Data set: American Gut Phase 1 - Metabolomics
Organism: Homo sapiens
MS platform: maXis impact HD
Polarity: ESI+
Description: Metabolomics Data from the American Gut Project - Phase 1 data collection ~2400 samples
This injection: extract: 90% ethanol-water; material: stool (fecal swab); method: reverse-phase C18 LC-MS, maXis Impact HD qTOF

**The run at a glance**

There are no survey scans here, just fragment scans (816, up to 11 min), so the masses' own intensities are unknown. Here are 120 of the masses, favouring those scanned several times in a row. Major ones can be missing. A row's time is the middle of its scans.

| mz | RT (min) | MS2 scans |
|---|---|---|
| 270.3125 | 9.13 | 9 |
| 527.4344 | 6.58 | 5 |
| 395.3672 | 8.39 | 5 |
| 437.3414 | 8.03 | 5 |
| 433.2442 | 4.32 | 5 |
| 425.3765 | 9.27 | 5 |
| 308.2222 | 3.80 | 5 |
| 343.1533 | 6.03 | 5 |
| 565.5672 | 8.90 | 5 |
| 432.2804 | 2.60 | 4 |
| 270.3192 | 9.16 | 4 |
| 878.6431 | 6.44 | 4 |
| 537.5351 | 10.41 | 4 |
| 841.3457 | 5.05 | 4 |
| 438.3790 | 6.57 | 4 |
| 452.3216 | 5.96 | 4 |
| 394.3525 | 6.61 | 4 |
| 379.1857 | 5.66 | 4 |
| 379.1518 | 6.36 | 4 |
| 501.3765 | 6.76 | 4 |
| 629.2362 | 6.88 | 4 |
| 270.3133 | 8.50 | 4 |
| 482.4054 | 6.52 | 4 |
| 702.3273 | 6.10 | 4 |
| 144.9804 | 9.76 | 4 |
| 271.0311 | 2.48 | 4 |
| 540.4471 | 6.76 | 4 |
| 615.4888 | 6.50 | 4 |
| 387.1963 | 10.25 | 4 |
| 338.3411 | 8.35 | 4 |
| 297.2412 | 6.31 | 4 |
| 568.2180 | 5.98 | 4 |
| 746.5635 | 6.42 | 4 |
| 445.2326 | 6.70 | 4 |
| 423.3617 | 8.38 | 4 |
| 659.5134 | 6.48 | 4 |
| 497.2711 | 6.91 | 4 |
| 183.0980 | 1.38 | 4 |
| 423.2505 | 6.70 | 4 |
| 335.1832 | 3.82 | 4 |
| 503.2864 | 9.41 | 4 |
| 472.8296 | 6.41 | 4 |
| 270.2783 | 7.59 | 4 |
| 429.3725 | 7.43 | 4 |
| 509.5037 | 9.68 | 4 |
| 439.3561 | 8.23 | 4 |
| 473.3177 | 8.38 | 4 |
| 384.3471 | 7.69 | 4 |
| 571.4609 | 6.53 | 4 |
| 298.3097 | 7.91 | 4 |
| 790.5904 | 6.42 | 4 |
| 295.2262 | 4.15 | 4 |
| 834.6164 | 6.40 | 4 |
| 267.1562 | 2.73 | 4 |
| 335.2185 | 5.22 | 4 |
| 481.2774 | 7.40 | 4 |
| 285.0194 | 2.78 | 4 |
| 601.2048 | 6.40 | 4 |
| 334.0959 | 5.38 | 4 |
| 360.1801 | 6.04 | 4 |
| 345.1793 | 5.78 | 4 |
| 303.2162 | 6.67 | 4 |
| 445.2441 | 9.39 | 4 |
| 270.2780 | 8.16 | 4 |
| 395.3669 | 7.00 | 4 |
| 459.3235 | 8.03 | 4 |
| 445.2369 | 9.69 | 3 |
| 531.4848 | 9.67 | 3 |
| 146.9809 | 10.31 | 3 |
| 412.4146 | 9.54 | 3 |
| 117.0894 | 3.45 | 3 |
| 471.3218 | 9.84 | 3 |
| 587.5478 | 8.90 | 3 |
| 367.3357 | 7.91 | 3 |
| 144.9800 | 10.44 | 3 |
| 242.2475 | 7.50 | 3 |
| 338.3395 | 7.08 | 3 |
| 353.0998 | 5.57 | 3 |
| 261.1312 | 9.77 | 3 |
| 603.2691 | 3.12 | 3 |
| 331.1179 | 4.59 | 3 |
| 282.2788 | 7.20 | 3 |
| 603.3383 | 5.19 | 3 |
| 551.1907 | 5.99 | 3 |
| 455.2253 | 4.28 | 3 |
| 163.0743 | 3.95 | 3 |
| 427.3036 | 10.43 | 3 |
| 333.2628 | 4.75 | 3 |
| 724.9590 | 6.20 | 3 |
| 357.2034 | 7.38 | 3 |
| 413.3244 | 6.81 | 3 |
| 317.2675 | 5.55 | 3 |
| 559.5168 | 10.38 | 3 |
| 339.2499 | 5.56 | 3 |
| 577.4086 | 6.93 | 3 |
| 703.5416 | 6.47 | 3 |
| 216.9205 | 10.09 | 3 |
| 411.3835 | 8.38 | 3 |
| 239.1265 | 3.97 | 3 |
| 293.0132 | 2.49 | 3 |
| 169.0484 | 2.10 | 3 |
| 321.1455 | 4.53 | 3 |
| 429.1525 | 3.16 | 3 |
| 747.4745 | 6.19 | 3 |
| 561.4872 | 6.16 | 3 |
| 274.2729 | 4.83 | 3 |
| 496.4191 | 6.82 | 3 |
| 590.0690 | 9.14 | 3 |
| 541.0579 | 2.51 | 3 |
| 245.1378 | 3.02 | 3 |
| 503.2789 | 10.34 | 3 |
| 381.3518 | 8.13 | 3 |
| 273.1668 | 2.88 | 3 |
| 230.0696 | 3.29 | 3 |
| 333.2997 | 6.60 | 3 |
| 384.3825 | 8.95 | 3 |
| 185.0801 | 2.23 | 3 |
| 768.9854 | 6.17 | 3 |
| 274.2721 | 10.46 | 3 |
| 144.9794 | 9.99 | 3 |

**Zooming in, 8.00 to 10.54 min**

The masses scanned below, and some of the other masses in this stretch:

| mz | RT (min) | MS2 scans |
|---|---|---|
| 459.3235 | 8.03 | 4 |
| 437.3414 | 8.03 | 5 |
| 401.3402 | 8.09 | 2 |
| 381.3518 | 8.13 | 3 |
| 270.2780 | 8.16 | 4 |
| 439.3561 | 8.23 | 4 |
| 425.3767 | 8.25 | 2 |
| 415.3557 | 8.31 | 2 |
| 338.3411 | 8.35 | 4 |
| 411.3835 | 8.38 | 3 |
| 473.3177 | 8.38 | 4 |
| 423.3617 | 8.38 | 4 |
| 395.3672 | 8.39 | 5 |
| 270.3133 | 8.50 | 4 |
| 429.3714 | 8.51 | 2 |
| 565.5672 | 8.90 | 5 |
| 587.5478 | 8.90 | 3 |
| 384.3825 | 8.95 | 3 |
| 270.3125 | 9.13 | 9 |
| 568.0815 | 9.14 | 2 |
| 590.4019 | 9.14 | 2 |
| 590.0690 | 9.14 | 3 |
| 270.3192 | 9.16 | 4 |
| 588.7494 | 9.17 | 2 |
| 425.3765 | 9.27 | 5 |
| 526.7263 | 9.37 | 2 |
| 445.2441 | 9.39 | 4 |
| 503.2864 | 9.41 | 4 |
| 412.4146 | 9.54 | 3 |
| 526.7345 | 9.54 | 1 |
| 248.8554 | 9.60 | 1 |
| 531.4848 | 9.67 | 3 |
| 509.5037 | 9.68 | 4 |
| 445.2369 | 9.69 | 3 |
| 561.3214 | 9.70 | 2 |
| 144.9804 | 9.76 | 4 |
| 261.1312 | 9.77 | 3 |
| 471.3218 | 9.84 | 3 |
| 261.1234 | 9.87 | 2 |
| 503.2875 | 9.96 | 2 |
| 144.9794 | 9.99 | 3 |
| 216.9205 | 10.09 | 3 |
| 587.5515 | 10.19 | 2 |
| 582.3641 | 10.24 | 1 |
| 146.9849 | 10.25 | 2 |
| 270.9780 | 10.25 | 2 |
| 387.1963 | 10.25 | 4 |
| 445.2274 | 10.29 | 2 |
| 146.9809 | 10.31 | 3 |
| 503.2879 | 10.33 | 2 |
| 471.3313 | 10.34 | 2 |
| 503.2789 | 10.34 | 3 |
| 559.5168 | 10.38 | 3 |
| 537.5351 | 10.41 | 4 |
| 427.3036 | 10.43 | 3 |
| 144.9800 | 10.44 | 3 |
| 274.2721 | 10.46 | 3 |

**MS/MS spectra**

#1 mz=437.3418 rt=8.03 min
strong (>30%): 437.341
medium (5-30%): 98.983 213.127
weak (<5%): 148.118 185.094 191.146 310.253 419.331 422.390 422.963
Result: Tentative composition C30H45O2+. A better scan would help confirm this.

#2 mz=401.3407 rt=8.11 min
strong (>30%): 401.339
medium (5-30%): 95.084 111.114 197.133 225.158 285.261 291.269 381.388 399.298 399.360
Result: Composition C27H45O2+; not identified further. A better scan would help confirm this.

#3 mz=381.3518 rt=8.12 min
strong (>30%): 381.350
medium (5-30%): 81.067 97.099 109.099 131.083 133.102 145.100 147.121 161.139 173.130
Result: Tentative composition C28H45+.

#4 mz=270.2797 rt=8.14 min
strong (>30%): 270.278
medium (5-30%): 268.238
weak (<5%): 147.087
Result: Composition C17H36NO+; not identified further. A better scan would help confirm this.

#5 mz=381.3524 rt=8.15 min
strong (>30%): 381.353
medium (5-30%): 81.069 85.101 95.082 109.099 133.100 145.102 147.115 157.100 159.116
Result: Tentative composition C28H45+.

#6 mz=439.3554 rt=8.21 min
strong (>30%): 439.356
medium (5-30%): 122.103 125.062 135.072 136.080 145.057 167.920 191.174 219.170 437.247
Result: Tentative composition C30H47O2+. A better scan would help confirm this.

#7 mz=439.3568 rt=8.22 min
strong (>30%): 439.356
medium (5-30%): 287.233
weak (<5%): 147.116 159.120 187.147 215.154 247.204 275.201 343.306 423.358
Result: Tentative composition C30H47O2+.

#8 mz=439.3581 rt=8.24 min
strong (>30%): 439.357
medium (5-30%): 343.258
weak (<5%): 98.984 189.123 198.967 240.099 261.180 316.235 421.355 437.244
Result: Tentative composition C30H47O2+. A better scan would help confirm this.

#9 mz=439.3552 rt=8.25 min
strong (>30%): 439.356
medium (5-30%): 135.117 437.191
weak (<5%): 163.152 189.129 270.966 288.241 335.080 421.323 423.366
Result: Tentative composition C30H47O2+. A better scan would help confirm this.

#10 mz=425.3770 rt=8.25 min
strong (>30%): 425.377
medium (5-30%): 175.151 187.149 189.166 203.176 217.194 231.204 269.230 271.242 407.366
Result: Composition C30H49O+; not identified further.

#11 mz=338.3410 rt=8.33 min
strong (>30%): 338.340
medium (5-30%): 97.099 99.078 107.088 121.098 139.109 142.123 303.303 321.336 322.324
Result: Composition C22H44NO+; not identified further. A better scan would help confirm this.

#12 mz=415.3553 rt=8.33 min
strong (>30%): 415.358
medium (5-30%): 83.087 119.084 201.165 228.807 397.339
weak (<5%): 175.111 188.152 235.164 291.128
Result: Tentative composition C28H47O2+. A better scan would help confirm this.

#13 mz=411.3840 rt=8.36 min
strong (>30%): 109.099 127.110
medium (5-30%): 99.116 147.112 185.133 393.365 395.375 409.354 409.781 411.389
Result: Composition C26H51O3+; not identified further. A better scan would help confirm this. Much of the strong signal is not assigned to this ion.

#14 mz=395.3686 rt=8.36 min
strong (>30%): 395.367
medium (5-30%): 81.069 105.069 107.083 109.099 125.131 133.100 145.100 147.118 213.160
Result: Composition C29H47+; not identified further. A better scan would help confirm this.

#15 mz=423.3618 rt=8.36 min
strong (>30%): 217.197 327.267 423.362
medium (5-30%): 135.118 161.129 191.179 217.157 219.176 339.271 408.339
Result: Tentative composition C30H47O+.

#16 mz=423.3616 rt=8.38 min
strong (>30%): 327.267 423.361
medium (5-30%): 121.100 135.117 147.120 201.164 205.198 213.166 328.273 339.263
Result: Tentative composition C30H47O+.

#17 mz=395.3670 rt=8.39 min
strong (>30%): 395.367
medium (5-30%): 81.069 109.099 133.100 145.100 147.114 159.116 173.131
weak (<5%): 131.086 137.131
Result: Tentative composition C29H47+.
Peak formulas, by exact mass: 395.367 = precursor; 173.131 = C13H17+; 159.116 = C12H15+; 145.100 = C11H13+; 137.131 = C10H17+; 131.086 = C10H11+; 81.069 = C6H9+
Candidates, with the chance of each: Ikshusterol, CCC(CCC(C)C1CCC2C3C(O)C=C4CC(O)CCC4(C)C3CCC12C)C(C)C as [M+H-2H2O]+ 19%; Stigmast-4-ene-3,6-diol, CCC(CCC(C)C1CCC2C3CC(O)C4=CC(O)CCC4(C)C3CCC12C)C(C)C as [M+H-2H2O]+ 4%; CCC(CCC(C)C1CCC2C3C=CC4=CC=CCC4(C)C3CCC12C)C(C)C as [M+H]+ 4%; none of these 73%

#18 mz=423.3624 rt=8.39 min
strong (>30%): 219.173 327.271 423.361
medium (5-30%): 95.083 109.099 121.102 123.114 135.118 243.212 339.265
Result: Tentative composition C30H47O+. A better scan would help confirm this.

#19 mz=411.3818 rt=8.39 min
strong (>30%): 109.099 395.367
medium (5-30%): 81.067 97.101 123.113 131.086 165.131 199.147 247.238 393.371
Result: Tentative composition C26H51O3+. A better scan would help confirm this. Much of the strong signal is not assigned to this ion.

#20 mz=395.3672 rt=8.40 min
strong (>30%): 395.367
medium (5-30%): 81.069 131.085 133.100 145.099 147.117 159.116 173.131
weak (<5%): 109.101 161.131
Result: Tentative composition C29H47+. Class: Steroids and steroid derivatives.
Peak formulas, by exact mass: 395.367 = precursor; 159.116 = C12H15+; 147.117 = C11H15+; 133.100 = C10H13+; 131.085 = C10H11+; 109.101 = C8H13+; 81.069 = C6H9+
Candidates, with the chance of each: Ikshusterol, CCC(CCC(C)C1CCC2C3C(O)C=C4CC(O)CCC4(C)C3CCC12C)C(C)C as [M+H-2H2O]+ 19%; Stigmast-4-ene-3,6-diol, CCC(CCC(C)C1CCC2C3CC(O)C4=CC(O)CCC4(C)C3CCC12C)C(C)C as [M+H-2H2O]+ 4%; CCC(CCC(C)C1CCC2C3C=CC4=CC=CCC4(C)C3CCC12C)C(C)C as [M+H]+ 4%; none of these 73%

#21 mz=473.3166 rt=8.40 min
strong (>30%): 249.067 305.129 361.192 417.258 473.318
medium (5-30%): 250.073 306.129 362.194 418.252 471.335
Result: Ion C29H46O3P+, likely [M+H]+ of C29H45O3P; structure open. Class: Benzene and substituted derivatives. A better scan would help confirm this.
Peak formulas, by exact mass: 473.318 = precursor; 361.192 = C21H30O3P+; 305.129 = C17H22O3P+; 249.067 = C13H14O3P+
Candidates for C29H45O3P [M+H]+, with the chance of each: bis(2,4-ditert-butylphenyl) methyl phosphite, COP(Oc1ccc(C(C)(C)C)cc1C(C)(C)C)Oc1ccc(C(C)(C)C)cc1C(C)(C)C 24%; CC(C)(C)c1ccc(OP(C)(=O)Oc2ccc(C(C)(C)C)cc2C(C)(C)C)c(C(C)(C)C)c1 7%; Cc1cc(C(C)(C)C)c(OP(O)Oc2ccc(C(C)(C)C)cc2C(C)(C)C)c(C(C)(C)C)c1 3%; none of these 66%

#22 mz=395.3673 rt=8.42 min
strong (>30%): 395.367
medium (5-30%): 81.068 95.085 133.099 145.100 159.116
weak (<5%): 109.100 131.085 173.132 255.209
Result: Tentative composition C29H47+.

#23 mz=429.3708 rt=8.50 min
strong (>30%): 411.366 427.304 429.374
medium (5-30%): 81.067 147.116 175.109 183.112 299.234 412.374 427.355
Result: Composition C29H49O2+; not identified further. A better scan would help confirm this.

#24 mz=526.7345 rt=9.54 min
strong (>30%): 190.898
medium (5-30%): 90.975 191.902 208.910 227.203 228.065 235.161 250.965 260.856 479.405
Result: Likely inorganic or metal-containing ion.

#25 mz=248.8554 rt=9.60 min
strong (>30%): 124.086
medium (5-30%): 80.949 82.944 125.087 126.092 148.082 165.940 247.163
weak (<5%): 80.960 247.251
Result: No confident formula. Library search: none.

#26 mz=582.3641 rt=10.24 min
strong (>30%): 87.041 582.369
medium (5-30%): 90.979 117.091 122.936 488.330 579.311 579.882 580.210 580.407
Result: Fragments with one fitting formula: 117.091 C6H13O2+. No confident formula. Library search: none.

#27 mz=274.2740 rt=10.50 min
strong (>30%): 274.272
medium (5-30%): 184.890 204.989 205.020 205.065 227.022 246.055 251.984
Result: Tentative composition C16H36NO2+.

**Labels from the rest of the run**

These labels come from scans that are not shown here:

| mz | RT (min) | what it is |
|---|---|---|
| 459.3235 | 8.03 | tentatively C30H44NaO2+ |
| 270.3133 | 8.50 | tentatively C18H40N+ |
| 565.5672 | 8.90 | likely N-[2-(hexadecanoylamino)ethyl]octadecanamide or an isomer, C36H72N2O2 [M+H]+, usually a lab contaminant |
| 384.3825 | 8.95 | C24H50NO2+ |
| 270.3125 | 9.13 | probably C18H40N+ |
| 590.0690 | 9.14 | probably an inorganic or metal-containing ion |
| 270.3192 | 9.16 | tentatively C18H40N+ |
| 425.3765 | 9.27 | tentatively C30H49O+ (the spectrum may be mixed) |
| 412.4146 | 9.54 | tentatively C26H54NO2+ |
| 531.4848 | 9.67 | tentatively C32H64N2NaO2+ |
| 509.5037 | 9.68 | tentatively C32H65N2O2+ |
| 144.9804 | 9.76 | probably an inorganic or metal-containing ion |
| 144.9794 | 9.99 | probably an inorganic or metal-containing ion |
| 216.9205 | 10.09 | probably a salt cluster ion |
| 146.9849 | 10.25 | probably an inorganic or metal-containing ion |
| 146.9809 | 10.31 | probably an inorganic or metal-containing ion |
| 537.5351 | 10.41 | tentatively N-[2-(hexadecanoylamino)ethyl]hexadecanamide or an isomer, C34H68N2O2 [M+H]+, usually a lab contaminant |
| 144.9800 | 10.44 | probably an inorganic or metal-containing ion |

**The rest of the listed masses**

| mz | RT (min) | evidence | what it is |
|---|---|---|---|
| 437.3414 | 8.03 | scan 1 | tentatively C30H45O2+ |
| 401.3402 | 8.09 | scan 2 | probably C27H45O2+ |
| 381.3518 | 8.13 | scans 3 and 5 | tentatively C28H45+ |
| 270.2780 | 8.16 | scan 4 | probably C17H36NO+ |
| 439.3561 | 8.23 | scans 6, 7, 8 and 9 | tentatively C30H47O2+ |
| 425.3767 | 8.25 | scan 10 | probably C30H49O+ |
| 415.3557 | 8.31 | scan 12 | tentatively C28H47O2+ |
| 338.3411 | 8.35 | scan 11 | probably C22H44NO+ |
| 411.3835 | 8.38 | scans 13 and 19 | probably C26H51O3+ (the spectrum may be mixed) |
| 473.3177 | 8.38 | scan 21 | probably C29H45O3P [M+H]+ |
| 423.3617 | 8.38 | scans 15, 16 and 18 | tentatively C30H47O+ |
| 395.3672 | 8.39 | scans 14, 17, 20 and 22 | probably C29H47+ |
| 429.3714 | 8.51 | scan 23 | probably C29H49O2+ |
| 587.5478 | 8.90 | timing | probably [M+Na]+ of the molecule that gives 565.5672 (likely N-[2-(hexadecanoylamino)ethyl]octadecanamide or an isomer), usually a lab contaminant |
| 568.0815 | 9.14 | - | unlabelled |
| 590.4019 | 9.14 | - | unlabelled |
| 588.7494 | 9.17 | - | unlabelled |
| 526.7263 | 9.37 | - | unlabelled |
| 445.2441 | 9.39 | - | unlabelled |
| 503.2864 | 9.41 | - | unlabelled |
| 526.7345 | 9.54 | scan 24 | probably an inorganic or metal-containing ion |
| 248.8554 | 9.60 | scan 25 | unlabelled |
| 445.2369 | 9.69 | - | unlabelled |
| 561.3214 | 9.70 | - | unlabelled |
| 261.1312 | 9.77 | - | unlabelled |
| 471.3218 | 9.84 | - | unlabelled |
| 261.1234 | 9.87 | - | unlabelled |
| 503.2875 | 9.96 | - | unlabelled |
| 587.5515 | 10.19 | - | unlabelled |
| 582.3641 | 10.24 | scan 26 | unlabelled |
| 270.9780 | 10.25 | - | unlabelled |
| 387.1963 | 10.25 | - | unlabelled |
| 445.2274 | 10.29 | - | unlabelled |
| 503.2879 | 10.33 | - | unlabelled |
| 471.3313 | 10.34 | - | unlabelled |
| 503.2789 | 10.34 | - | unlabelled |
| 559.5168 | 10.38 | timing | probably [M+Na]+ of the molecule that gives 537.5351 (tentatively N-[2-(hexadecanoylamino)ethyl]hexadecanamide or an isomer), usually a lab contaminant |
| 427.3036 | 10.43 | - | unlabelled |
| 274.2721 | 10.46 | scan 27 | tentatively C16H36NO2+ |

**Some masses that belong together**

- At 8.90 min, 2 masses probably come from one molecule, likely N-[2-(hexadecanoylamino)ethyl]octadecanamide or an isomer (C36H72N2O2), usually a lab contaminant: 565.5672 [M+H]+ and 587.5478 [M+Na]+.
- At 10.41 min, 2 masses probably come from one molecule, tentatively N-[2-(hexadecanoylamino)ethyl]hexadecanamide or an isomer (C34H68N2O2), usually a lab contaminant: 537.5351 [M+H]+ and 559.5168 [M+Na]+.